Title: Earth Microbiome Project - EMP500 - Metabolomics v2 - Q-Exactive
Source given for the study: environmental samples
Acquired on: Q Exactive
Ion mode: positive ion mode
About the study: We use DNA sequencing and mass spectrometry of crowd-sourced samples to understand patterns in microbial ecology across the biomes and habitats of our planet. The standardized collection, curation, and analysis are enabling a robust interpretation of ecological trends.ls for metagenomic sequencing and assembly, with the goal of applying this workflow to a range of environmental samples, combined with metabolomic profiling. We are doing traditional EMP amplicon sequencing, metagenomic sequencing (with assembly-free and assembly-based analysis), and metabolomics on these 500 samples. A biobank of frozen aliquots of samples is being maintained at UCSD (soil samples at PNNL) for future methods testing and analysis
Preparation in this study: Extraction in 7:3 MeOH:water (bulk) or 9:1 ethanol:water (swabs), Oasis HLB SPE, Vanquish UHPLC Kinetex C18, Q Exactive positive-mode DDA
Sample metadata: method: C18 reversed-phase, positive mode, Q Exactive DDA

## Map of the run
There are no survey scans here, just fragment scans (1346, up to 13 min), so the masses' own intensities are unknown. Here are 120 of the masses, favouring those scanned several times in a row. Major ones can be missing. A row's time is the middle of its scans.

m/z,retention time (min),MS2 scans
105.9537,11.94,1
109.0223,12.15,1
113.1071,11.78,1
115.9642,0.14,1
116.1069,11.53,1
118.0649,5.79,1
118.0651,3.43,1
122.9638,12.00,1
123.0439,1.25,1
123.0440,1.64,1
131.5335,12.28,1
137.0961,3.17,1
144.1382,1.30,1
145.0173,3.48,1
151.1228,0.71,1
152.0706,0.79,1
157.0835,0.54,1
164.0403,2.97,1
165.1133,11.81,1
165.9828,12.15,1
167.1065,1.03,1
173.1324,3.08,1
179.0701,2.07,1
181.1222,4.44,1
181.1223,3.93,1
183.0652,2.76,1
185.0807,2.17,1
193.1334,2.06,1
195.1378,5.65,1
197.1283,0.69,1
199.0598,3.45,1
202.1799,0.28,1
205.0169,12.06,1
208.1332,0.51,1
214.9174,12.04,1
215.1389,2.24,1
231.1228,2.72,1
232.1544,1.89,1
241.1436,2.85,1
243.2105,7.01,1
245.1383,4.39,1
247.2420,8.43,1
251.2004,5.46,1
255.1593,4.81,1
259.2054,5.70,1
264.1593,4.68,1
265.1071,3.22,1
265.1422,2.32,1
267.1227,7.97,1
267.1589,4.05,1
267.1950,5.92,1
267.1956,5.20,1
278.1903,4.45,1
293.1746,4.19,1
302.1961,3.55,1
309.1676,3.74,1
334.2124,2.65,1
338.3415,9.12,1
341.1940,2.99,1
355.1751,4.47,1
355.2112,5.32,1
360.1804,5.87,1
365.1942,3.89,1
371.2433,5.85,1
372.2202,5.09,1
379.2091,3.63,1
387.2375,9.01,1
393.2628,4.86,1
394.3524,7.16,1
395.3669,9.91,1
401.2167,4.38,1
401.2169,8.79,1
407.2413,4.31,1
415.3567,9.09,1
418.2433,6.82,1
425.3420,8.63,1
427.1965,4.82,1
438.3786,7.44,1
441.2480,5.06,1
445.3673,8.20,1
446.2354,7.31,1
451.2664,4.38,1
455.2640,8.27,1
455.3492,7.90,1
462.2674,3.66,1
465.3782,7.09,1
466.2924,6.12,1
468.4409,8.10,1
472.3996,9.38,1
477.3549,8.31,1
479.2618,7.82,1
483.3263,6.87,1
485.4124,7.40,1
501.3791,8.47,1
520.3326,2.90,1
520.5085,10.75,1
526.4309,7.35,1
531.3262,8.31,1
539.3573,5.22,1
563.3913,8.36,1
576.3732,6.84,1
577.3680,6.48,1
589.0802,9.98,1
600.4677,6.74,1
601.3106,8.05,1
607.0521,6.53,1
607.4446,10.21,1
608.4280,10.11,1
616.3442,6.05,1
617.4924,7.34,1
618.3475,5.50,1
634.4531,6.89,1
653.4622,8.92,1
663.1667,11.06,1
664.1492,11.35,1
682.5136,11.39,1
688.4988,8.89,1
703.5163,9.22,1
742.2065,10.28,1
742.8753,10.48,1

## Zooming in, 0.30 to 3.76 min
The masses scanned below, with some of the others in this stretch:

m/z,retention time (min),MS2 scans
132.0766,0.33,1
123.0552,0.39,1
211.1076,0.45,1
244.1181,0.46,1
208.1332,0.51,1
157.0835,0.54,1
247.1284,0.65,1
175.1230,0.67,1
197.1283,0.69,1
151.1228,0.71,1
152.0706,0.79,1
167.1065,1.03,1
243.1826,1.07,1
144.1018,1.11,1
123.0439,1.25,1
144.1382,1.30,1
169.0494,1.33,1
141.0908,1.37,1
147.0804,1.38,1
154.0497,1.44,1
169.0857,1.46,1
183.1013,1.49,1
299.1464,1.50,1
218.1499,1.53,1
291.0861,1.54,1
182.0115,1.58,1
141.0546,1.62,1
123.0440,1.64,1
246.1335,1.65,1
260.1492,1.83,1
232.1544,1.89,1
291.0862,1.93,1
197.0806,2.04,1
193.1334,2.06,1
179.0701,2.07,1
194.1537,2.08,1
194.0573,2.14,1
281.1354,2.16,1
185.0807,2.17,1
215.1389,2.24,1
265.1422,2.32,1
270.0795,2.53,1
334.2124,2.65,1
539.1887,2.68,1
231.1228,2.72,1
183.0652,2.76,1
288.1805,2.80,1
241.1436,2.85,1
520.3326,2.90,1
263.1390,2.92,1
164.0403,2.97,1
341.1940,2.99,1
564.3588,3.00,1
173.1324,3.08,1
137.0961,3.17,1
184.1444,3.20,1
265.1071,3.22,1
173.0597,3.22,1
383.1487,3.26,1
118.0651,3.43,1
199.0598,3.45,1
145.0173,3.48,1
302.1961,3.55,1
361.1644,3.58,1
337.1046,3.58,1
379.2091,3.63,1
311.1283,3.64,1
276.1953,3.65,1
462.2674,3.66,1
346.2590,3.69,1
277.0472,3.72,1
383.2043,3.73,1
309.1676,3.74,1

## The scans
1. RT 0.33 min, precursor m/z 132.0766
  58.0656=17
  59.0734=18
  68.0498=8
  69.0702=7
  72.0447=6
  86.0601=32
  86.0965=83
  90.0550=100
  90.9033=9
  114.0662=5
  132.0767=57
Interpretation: [M+H]+ of C4H9N3O2: Creatine, CN(CC(=O)O)C(=N)N. Estimated probability 0.90. Likely class: Carboxylic acids and derivatives.
Peak assignments:
- 58.0656: C3H8N+ loss of CH2N2O2
- 72.0447: C3H6NO+ loss of CH4N2O
- 90.0550: C3H8NO2+ loss of CH2N2
- 114.0662: C4H8N3O+ loss of H2O
- 132.0767: C4H10N3O2+ precursor
Structure candidates for C4H9N3O2 [M+H]+, most likely first:
- 0.90 Creatine, CN(CC(=O)O)C(=N)N
- 0.10 none of these

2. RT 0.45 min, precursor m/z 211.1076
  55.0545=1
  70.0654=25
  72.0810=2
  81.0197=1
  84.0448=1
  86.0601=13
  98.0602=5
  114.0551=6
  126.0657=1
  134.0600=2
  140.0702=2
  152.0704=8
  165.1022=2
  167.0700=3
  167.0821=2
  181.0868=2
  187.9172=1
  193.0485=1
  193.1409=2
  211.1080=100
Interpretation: Likely formula C10H14N2O3 ([M+H]+, ion C10H15N2O3+). Estimated probability 0.82. Likely class: Carboxylic acids and derivatives.
Peak assignments:
- 55.0545: C4H7+ loss of C6H8N2O3
- 70.0654: C4H8N+ loss of C6H7NO3
- 72.0810: C4H10N+ loss of C6H5NO3
- 84.0448: C4H6NO+ loss of C6H9NO2
- 86.0601: C4H8NO+ loss of C6H7NO2
- 98.0602: C5H8NO+ loss of C5H7NO2
- 114.0551: C5H8NO2+ loss of C5H7NO
- 134.0600: C8H8NO+ loss of C2H7NO2
- 140.0702: C7H10NO2+ loss of C3H5NO
- 152.0704: C8H10NO2+ loss of C2H5NO
- 165.1022: C9H13N2O+ loss of CH2O2
- 167.0700: C9H11O3+ loss of CH4N2
- 167.0821: C8H11N2O2+ loss of C2H4O
- 211.1080: C10H15N2O3+ precursor
Structure candidates for C10H14N2O3 [M+H]+, most likely first:
- 0.45 Cyclic-Pro-hyp, O=C1C2CC(O)CN2C(=O)C2CCCN12
- 0.55 none of these

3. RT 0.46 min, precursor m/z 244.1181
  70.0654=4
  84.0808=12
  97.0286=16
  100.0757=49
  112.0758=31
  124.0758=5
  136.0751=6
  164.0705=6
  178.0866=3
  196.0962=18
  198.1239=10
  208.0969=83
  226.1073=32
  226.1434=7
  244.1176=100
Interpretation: Composition C11H18NO5+; not identified further. Estimated probability 0.99. Likely class: Organooxygen compounds.
Peak assignments:
- 70.0654: C4H8N+ loss of C7H10O5
- 84.0808: C5H10N+ loss of C6H8O5
- 97.0286: C5H5O2+ loss of C6H13NO3
- 100.0757: C5H10NO+ loss of C6H8O4
- 112.0758: C6H10NO+ loss of C5H8O4
- 124.0758: C7H10NO+ loss of C4H8O4
- 136.0751: C8H10NO+ loss of C3H8O4
- 164.0705: C9H10NO2+
- 178.0866: C10H12NO2+
- 196.0962: C10H14NO3+ loss of CH4O2
- 208.0969: C11H14NO3+ loss of 2 H2O
- 226.1073: C11H16NO4+ loss of H2O
- 244.1176: C11H18NO5+ precursor
Structure candidates for C11H19NO6 [M+H-H2O]+, most likely first:
- 0.09 O=C1CCCCN1CC1(O)OC(CO)C(O)C1O (in silico)
- 0.04 O=C1CCCCN1CC1(O)OCC(O)C(O)C1O (in silico)
- 0.87 none of these

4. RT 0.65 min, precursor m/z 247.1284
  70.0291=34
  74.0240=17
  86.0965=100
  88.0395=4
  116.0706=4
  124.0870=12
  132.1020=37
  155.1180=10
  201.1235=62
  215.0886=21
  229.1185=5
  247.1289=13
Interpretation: Likely formula C10H18N2O5 ([M+H]+, ion C10H19N2O5+). Estimated probability 0.98.
Peak assignments:
- 70.0291: C3H4NO+ loss of C7H15NO4
- 74.0240: C2H4NO2+ loss of C8H15NO3
- 86.0965: C5H12N+ loss of C5H7NO5
- 88.0395: C3H6NO2+ loss of C7H13NO3
- 116.0706: C5H10NO2+ loss of C5H9NO3
- 132.1020: C6H14NO2+ loss of C4H5NO3
- 155.1180: C8H15N2O+ loss of C2H4O4
- 201.1235: C9H17N2O3+ loss of CH2O2
- 229.1185: C10H17N2O4+ loss of H2O
- 247.1289: C10H19N2O5+ precursor
Structure candidates for C10H18N2O5 [M+H]+, most likely first:
- 0.43 beta-Aspartylleucine, CC(C)CC(NC(=O)CC(N)C(=O)O)C(=O)O
- 0.03 Asp-Ile, CCC(C)C(NC(=O)C(N)CC(=O)O)C(=O)O
- 0.54 none of these

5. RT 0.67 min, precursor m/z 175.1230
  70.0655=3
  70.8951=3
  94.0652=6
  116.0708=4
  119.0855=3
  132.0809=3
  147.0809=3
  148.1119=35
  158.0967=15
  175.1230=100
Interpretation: Likely formula C11H14N2 ([M+H]+, ion C11H15N2+). Estimated probability 0.85.
Peak assignments:
- 70.0655: C4H8N+ loss of C7H7N
- 94.0652: C6H8N+ loss of C5H7N
- 119.0855: C9H11+ loss of C2H4N2
- 132.0809: C9H10N+ loss of C2H5N
- 148.1119: C10H14N+ loss of HCN
- 158.0967: C11H12N+ loss of NH3
- 175.1230: C11H15N2+ precursor

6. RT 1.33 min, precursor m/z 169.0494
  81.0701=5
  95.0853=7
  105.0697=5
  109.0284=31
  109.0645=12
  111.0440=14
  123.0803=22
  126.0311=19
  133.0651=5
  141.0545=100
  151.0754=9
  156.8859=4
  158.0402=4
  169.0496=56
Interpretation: Likely formula C8H8O4 ([M+H]+, ion C8H9O4+). Estimated probability 0.95.
Peak assignments:
- 81.0701: C6H9+ loss of C2O4
- 109.0284: C6H5O2+ loss of C2H4O2
- 111.0440: C6H7O2+ loss of C2H2O2
- 126.0311: C6H6O3+•
- 141.0545: C7H9O3+ loss of CO
- 169.0496: C8H9O4+ precursor
Structure candidates for C8H8O4 [M+H]+, most likely first:
- 0.18 2,6-Dimethoxyquinone, COC1=CC(=O)C=C(OC)C1=O
- 0.14 2,5-Dimethoxy-1,4-benzoquinone, COC1=CC(=O)C(OC)=CC1=O
- 0.05 4,5-dimethoxycyclohexa-3,5-diene-1,2-dione, COC1=CC(=O)C(=O)C=C1OC
- 0.04 3,5-dimethoxycyclohexa-3,5-diene-1,2-dione, COC1=CC(=O)C(=O)C(OC)=C1
- 0.59 none of these

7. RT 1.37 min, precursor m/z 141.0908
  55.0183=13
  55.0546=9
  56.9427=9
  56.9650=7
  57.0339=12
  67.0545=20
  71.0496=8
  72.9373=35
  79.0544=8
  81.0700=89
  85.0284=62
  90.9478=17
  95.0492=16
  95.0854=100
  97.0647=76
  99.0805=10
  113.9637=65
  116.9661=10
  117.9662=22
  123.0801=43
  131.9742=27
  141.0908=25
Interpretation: Composition C8H13O2+; not identified further. Estimated probability 0.99.
Peak assignments:
- 55.0183: C3H3O+ loss of C5H10O
- 55.0546: C4H7+ loss of C4H6O2
- 57.0339: C3H5O+ loss of C5H8O
- 67.0545: C5H7+ loss of C3H6O2
- 71.0496: C4H7O+ loss of C4H6O
- 79.0544: C6H7+ loss of C2H6O2
- 81.0700: C6H9+ loss of C2H4O2
- 85.0284: C4H5O2+ loss of C4H8
- 95.0492: C6H7O+ loss of C2H6O
- 95.0854: C7H11+ loss of CH2O2
- 97.0647: C6H9O+ loss of C2H4O
- 99.0805: C6H11O+ loss of C2H2O
- 123.0801: C8H11O+ loss of H2O
- 141.0908: C8H13O2+ precursor

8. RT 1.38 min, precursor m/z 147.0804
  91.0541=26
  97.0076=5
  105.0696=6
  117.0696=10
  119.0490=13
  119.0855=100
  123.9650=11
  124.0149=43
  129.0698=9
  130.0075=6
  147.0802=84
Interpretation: Composition C10H11O+; not identified further. Estimated probability 1.00.
Peak assignments:
- 91.0541: C7H7+ loss of C3H4O
- 105.0696: C8H9+ loss of C2H2O
- 117.0696: C9H9+ loss of CH2O
- 119.0490: C8H7O+ loss of C2H4
- 119.0855: C9H11+ loss of CO
- 129.0698: C10H9+ loss of H2O
- 147.0802: C10H11O+ precursor

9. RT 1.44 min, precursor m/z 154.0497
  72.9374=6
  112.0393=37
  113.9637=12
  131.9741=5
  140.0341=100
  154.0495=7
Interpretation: Likely formula C7H7NO3 ([M+H]+, ion C7H8NO3+). Estimated probability 0.94.
Peak assignments:
- 112.0393: C5H6NO2+ loss of C2H2O
- 140.0341: C6H6NO3+ loss of CH2
- 154.0495: C7H8NO3+ precursor

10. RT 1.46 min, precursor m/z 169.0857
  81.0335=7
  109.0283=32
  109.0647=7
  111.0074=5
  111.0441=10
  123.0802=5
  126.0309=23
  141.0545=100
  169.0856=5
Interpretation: Likely formula C9H12O3 ([M+H]+, ion C9H13O3+). Estimated probability 0.83.
Peak assignments:
- 81.0335: C5H5O+ loss of C4H8O2
- 109.0283: C6H5O2+ loss of C3H8O
- 109.0647: C7H9O+ loss of C2H4O2
- 111.0074: C5H3O3+ loss of C4H10
- 111.0441: C6H7O2+ loss of C3H6O
- 123.0802: C8H11O+ loss of CH2O2
- 126.0309: C6H6O3+•
- 141.0545: C7H9O3+ loss of C2H4
- 169.0856: C9H13O3+ precursor

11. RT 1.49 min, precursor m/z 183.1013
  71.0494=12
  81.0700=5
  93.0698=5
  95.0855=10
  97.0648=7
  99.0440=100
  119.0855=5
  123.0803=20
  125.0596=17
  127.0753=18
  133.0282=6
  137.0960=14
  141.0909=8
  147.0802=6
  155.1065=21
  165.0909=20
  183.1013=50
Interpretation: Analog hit: 4-Hydroxy-6-methyl-2-pyrone | Cc1cc(O)cc(=O)o1 | [M+H]+ | delta +56.0626 | +C4H8. That gives C10H14O3 ([M+H]+). The link is tentative.
Peak assignments:
- 71.0494: C4H7O+ loss of C6H8O2
- 99.0440: C5H7O2+ loss of C5H8O
- 123.0803: C8H11O+ loss of C2H4O2
- 125.0596: C7H9O2+ loss of C3H6O
- 137.0960: C9H13O+ loss of CH2O2
- 141.0909: C8H13O2+ loss of C2H2O
- 155.1065: C9H15O2+ loss of CO
- 165.0909: C10H13O2+ loss of H2O
- 183.1013: C10H15O3+ precursor

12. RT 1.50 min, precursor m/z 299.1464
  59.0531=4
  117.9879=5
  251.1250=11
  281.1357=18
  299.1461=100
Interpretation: Composition C13H24NaO6+; not identified further. Estimated probability 0.93.
Peak assignments:
- 251.1250: C12H20NaO4+ loss of CH4O2
- 281.1357: C13H22NaO5+ loss of H2O
- 299.1461: C13H24NaO6+ precursor

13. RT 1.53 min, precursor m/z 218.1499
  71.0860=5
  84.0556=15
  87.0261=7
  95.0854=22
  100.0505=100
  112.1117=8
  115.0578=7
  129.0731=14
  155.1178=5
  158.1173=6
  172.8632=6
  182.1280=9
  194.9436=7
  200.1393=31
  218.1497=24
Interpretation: Best ion formula, uncertain: C9H20N3O3+. Estimated probability 0.83.
Peak assignments:
- 71.0860: C5H11+ loss of C4H9N3O3
- 84.0556: C3H6N3+ loss of C6H14O3
- 95.0854: C7H11+ loss of C2H9N3O3
- 100.0505: C3H6N3O+ loss of C6H14O2
- 112.1117: C7H14N+ loss of C2H6N2O3
- 155.1178: C8H15N2O+ loss of CH5NO2
- 158.1173: C8H16NO2+ loss of CH4N2O
- 182.1280: C9H16N3O+ loss of 2 H2O
- 200.1393: C9H18N3O2+ loss of H2O
- 218.1497: C9H20N3O3+ precursor

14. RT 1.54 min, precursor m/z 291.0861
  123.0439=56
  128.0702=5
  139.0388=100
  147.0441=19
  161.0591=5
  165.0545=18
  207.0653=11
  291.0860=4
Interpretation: Putatively epicatechin (C15H14O6, [M+H]+): Oc1cc(O)c2c(c1)OC(c1ccc(O)c(O)c1)C(O)C2 The isomer 3`,4,4`,5,7-Pentahydroxyflavan (Oc1cc(O)c2c(c1)OC(c1ccc(O)c(O)c1)CC2O) fits about as well. Belongs to Phenylpropanoids and polyketides > Flavonoids.
Peak assignments:
- 123.0439: C7H7O2+ loss of C8H8O4
- 139.0388: C7H7O3+ loss of C8H8O3
- 147.0441: C9H7O2+ loss of C6H8O4
- 161.0591: C10H9O2+ loss of C5H6O4
- 165.0545: C9H9O3+ loss of C6H6O3
- 207.0653: C11H11O4+ loss of C4H4O2
- 291.0860: C15H15O6+ precursor

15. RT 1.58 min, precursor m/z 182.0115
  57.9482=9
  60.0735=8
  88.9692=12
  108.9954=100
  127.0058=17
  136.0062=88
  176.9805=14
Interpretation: Likely formula C4H7NO5S ([M+H]+, ion C4H8NO5S+). Estimated probability 0.78.
Peak assignments:
- 88.9692: C2HO2S+ loss of C2H7NO3
- 108.9954: C2H5O3S+ loss of C2H3NO2
- 127.0058: C2H7O4S+ loss of C2HNO
- 136.0062: C3H6NO3S+ loss of CH2O2
Structure candidates for C4H7NO5S [M+H]+, most likely first:
- 0.14 O=C(O)C=NCCS(=O)(=O)O (in silico)
- 0.04 2-(diformylamino)ethanesulfonic acid, O=CN(C=O)CCS(=O)(=O)O
- 0.82 none of these

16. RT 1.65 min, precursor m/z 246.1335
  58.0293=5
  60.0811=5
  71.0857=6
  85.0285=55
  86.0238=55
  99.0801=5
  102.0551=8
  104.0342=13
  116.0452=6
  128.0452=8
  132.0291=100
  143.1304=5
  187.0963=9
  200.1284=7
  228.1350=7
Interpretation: Fragments are those of a acylcarnitine. Mass fits CAR 4:1;O, C11H19NO5, as [M+H]+.
Peak assignments:
- 58.0293: C2H4NO+ loss of C9H16O4
- 60.0811: C3H10N+ loss of C8H10O5
- 71.0857: C5H11+ loss of C6H9NO5
- 85.0285: C4H5O2+ loss of C7H15NO3
- 86.0238: C3H4NO2+ loss of C8H16O3
- 99.0801: C6H11O+ loss of C5H9NO4
- 102.0551: C4H8NO2+ loss of C7H12O3
- 104.0342: C3H6NO3+ loss of C8H14O2
- 132.0291: C4H6NO4+ loss of C7H14O
- 187.0963: C9H15O4+ loss of C2H5NO
- 200.1284: C10H18NO3+ loss of CH2O2

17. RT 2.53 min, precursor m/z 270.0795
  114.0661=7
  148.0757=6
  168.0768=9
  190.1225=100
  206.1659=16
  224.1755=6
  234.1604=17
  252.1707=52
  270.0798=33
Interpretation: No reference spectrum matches. No formula scored well. Mass differences fit SO3 to 190.1225. By mass alone: 114.0661 C4H8N3O+.

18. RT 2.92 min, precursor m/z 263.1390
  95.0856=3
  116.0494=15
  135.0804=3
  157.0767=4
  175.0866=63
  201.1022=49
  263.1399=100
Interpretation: Likely formula C14H18N2O3 ([M+H]+, ion C14H19N2O3+). Estimated probability 0.78.
Peak assignments:
- 95.0856: C7H11+ loss of C7H8N2O3
- 116.0494: C8H6N+ loss of C6H13NO3
- 135.0804: C9H11O+ loss of C5H8N2O2
- 157.0767: C10H9N2+ loss of C4H10O3
- 175.0866: C10H11N2O+ loss of C4H8O2
- 201.1022: C12H13N2O+ loss of C2H6O2
- 263.1399: C14H19N2O3+ precursor
Structure candidates for C14H18N2O3 [M+H]+, most likely first:
- 0.29 3-[2-(2-hydroxyethoxy)ethyl]-6,8-dimethylquinazolin-4-one, Cc1cc(C)c2ncn(CCOCCO)c(=O)c2c1
- 0.71 none of these

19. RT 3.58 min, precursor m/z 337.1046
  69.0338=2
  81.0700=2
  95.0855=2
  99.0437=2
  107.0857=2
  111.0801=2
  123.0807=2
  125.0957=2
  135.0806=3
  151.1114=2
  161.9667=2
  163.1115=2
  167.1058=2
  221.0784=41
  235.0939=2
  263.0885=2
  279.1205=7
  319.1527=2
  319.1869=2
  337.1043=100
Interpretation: Best ion formula, uncertain: C18H18NaO5+. This scan alone may not settle the call. Estimated probability 0.70.
Peak assignments:
- 69.0338: C4H5O+
- 81.0700: C6H9+
- 95.0855: C7H11+
- 99.0437: C5H7O2+
- 107.0857: C8H11+
- 111.0801: C7H11O+
- 123.0807: C8H11O+
- 125.0957: C8H13O+
- 135.0806: C9H11O+
- 151.1114: C10H15O+ loss of C8H3NaO4
- 163.1115: C11H15O+ loss of C7H3NaO4
- 167.1058: C10H15O2+ loss of C8H3NaO3
- 221.0784: C10H14NaO4+ loss of C8H4O
- 337.1043: C18H18NaO5+ precursor

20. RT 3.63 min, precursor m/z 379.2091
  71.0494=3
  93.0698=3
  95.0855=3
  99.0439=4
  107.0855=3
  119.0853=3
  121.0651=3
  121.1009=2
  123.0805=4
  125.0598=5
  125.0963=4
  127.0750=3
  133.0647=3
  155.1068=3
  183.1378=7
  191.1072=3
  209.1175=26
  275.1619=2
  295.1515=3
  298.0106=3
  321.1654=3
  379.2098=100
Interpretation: Best ion formula, uncertain: C19H32NaO6+. This ion alone may not settle the call. Estimated probability 0.53.
Peak assignments:
- 71.0494: C4H7O+
- 93.0698: C7H9+
- 95.0855: C7H11+
- 99.0439: C5H7O2+
- 107.0855: C8H11+
- 119.0853: C9H11+
- 121.0651: C8H9O+
- 121.1009: C9H13+
- 123.0805: C8H11O+
- 125.0598: C7H9O2+
- 125.0963: C8H13O+
- 127.0750: C7H11O2+
- 133.0647: C9H9O+
- 155.1068: C9H15O2+
- 183.1378: C11H19O2+ loss of C8H13NaO4
- 191.1072: C12H15O2+
- 209.1175: C12H17O3+ loss of C7H15NaO3
- 275.1619: C15H24NaO3+ loss of C4H8O3
- 295.1515: C14H24NaO5+ loss of C5H8O
- 379.2098: C19H32NaO6+ precursor

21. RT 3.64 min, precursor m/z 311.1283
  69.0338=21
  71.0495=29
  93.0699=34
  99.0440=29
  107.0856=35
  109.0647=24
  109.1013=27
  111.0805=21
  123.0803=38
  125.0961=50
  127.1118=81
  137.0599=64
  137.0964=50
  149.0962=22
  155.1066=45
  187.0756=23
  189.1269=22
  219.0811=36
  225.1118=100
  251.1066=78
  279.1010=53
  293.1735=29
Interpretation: Composition C19H19O4+; not identified further. This scan alone may not settle the call. Estimated probability 0.91.
Peak assignments:
- 69.0338: C4H5O+
- 71.0495: C4H7O+
- 93.0699: C7H9+
- 99.0440: C5H7O2+
- 107.0856: C8H11+
- 109.0647: C7H9O+
- 109.1013: C8H13+
- 111.0805: C7H11O+
- 123.0803: C8H11O+ loss of C11H8O3
- 125.0961: C8H13O+ loss of C11H6O3
- 137.0599: C8H9O2+ loss of C11H10O2
- 137.0964: C9H13O+ loss of C10H6O3
- 149.0962: C10H13O+ loss of C9H6O3
- 187.0756: C12H11O2+ loss of C7H8O2
- 219.0811: C16H11O+ loss of C3H8O3
- 251.1066: C17H15O2+ loss of C2H4O2
- 279.1010: C18H15O3+ loss of CH4O

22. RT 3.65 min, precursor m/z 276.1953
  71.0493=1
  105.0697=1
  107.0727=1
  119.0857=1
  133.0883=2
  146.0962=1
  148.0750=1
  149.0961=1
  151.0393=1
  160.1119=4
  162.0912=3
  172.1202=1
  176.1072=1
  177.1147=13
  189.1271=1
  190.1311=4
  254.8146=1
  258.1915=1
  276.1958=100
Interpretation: Best ion formula, uncertain: C17H26NO2+. Estimated probability 0.71.
Peak assignments:
- 71.0493: C4H7O+
- 105.0697: C8H9+ loss of C9H17NO2
- 119.0857: C9H11+ loss of C8H15NO2
- 146.0962: C10H12N+ loss of C7H14O2
- 148.0750: C9H10NO+ loss of C8H16O
- 149.0961: C10H13O+ loss of C7H13NO
- 160.1119: C11H14N+ loss of C6H12O2
- 162.0912: C10H12NO+ loss of C7H14O
- 176.1072: C11H14NO+ loss of C6H12O
- 189.1271: C13H17O+ loss of C4H9NO
- 276.1958: C17H26NO2+ precursor

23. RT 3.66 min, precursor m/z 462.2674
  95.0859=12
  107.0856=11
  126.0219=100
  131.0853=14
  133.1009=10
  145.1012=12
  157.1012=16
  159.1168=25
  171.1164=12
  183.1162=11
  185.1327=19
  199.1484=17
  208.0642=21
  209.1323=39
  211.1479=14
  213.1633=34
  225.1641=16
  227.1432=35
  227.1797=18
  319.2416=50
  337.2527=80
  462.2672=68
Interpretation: Best ion formula, uncertain: C26H40NO4S+. Estimated probability 0.64.
Peak assignments:
- 95.0859: C7H11+
- 107.0856: C8H11+
- 126.0219: C2H8NO3S+
- 131.0853: C10H11+
- 133.1009: C10H13+
- 145.1012: C11H13+
- 157.1012: C12H13+
- 159.1168: C12H15+
- 171.1164: C13H15+
- 183.1162: C14H15+
- 185.1327: C14H17+
- 199.1484: C15H19+
- 208.0642: C7H14NO4S+
- 209.1323: C16H17+
- 211.1479: C16H19+
- 213.1633: C16H21+
- 225.1641: C17H21+
- 227.1432: C16H19O+
- 227.1797: C17H23+
- 319.2416: C24H31+
- 337.2527: C24H33O+ loss of C2H7NO3S
- 462.2672: C26H40NO4S+ precursor

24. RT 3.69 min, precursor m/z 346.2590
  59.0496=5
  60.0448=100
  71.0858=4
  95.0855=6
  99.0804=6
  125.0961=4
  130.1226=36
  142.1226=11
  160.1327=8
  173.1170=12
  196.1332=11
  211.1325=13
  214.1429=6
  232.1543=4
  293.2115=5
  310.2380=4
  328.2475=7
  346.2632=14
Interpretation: Likely formula C18H35NO5 ([M+H]+, ion C18H36NO5+). This scan alone may not settle the call. Estimated probability 0.83.
Peak assignments:
- 59.0496: C3H7O+
- 60.0448: C2H6NO+
- 71.0858: C5H11+
- 95.0855: C7H11+
- 99.0804: C6H11O+
- 125.0961: C8H13O+
- 130.1226: C7H16NO+
- 142.1226: C8H16NO+
- 160.1327: C8H18NO2+ loss of C10H18O3
- 173.1170: C9H17O3+ loss of C9H19NO2
- 214.1429: C11H20NO3+ loss of C7H16O2
- 232.1543: C11H22NO4+ loss of C7H14O
- 293.2115: C18H29O3+ loss of 2 H2O + NH3
- 310.2380: C18H32NO3+ loss of 2 H2O
- 328.2475: C18H34NO4+ loss of H2O

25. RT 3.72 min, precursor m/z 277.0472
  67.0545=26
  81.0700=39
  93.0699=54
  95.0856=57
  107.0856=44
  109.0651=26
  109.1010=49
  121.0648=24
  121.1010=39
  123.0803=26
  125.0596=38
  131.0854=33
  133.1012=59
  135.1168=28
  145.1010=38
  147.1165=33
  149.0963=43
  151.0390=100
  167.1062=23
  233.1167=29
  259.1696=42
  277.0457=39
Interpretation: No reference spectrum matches. Ranked ion formulas (unconfirmed): C10H14O7P+ 0.57; C11H14ClO6+ 0.16. The first would be C10H13O7P as [M+H]+. If C10H14O7P+: assigned product ions: 151.0390 C8H7O3+, 131.0854 C10H11+, 125.0596 C7H9O2+, 123.0803 C8H11O+, 121.1010 C9H13+, 121.0648 C8H9O+, 109.1010 C8H13+, 109.0651 C7H9O+, 107.0856 C8H11+, 95.0856 C7H11+, 93.0699 C7H9+, 81.0700 C6H9+, 67.0545 C5H7+.

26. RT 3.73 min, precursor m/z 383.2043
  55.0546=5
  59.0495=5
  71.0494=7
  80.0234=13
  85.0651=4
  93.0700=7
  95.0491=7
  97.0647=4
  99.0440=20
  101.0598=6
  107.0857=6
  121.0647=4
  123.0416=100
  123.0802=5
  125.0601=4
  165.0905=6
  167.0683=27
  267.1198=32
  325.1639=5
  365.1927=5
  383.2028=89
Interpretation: Best ion formula, uncertain: C18H32NaO7+. Estimated probability 0.56.
Peak assignments:
- 55.0546: C4H7+
- 59.0495: C3H7O+
- 71.0494: C4H7O+
- 85.0651: C5H9O+
- 93.0700: C7H9+
- 95.0491: C6H7O+
- 97.0647: C6H9O+
- 99.0440: C5H7O2+
- 101.0598: C5H9O2+
- 107.0857: C8H11+
- 121.0647: C8H9O+
- 123.0416: C5H8NaO2+
- 123.0802: C8H11O+
- 125.0601: C7H9O2+
- 165.0905: C10H13O2+
- 167.0683: C7H12NaO3+
- 267.1198: C12H20NaO5+ loss of C6H12O2
- 365.1927: C18H30NaO6+ loss of H2O
- 383.2028: C18H32NaO7+ precursor

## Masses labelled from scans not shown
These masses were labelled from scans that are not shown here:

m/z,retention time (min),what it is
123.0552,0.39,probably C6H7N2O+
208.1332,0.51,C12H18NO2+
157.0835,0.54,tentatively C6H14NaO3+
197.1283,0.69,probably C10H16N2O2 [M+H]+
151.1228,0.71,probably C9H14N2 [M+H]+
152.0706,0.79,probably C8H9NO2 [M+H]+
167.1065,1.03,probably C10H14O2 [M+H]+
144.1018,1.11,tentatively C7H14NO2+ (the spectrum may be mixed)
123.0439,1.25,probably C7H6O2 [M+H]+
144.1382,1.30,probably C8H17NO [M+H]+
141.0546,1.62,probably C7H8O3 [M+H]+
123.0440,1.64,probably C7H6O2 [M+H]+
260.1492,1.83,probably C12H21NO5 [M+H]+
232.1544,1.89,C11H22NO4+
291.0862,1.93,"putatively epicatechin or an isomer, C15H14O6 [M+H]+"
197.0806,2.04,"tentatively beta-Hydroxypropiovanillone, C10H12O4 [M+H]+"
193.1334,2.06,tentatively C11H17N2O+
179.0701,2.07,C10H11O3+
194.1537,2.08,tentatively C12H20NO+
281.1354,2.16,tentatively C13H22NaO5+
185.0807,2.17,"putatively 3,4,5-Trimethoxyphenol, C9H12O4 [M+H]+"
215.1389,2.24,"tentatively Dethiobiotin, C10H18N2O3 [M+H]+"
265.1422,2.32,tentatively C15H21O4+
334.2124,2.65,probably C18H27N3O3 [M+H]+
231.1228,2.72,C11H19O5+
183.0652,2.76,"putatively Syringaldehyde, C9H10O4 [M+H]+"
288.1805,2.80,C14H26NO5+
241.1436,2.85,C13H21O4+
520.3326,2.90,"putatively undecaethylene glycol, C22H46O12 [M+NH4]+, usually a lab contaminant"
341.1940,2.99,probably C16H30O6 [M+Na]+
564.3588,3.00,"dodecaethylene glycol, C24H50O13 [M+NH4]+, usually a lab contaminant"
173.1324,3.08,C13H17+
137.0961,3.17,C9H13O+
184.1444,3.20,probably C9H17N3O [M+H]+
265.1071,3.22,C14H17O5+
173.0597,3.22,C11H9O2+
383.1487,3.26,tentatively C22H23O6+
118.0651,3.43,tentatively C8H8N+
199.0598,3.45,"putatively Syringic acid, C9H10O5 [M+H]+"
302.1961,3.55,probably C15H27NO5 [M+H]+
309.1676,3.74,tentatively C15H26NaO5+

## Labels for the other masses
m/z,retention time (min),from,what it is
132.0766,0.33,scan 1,"Creatine, C4H9N3O2 [M+H]+"
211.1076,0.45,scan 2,probably C10H14N2O3 [M+H]+
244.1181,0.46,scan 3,C11H18NO5+
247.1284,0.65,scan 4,probably C10H18N2O5 [M+H]+
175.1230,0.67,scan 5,probably C11H14N2 [M+H]+
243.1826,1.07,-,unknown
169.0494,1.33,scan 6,probably C8H8O4 [M+H]+
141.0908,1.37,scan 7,C8H13O2+
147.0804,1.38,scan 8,C10H11O+
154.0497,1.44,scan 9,probably C7H7NO3 [M+H]+
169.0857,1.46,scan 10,probably C9H12O3 [M+H]+
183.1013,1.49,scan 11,probably C10H14O3 [M+H]+
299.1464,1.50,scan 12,C13H24NaO6+
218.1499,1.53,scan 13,tentatively C9H20N3O3+
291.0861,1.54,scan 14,"putatively epicatechin or an isomer, C15H14O6 [M+H]+"
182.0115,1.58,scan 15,probably C4H7NO5S [M+H]+
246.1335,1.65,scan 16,"CAR 4:1;O, C11H19NO5 [M+H]+"
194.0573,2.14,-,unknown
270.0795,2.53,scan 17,unknown
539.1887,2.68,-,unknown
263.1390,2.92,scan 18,probably C14H18N2O3 [M+H]+
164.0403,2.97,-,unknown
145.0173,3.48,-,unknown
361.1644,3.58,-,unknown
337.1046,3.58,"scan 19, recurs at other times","tentatively C18H18NaO5+ (perhaps background, or a peak's tail)"
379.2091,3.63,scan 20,tentatively C19H32NaO6+
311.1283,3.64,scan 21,probably C19H19O4+
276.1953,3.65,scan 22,tentatively C17H26NO2+
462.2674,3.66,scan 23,tentatively C26H40NO4S+
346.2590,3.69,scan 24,probably C18H35NO5 [M+H]+
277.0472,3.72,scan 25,unknown
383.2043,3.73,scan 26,tentatively C18H32NaO7+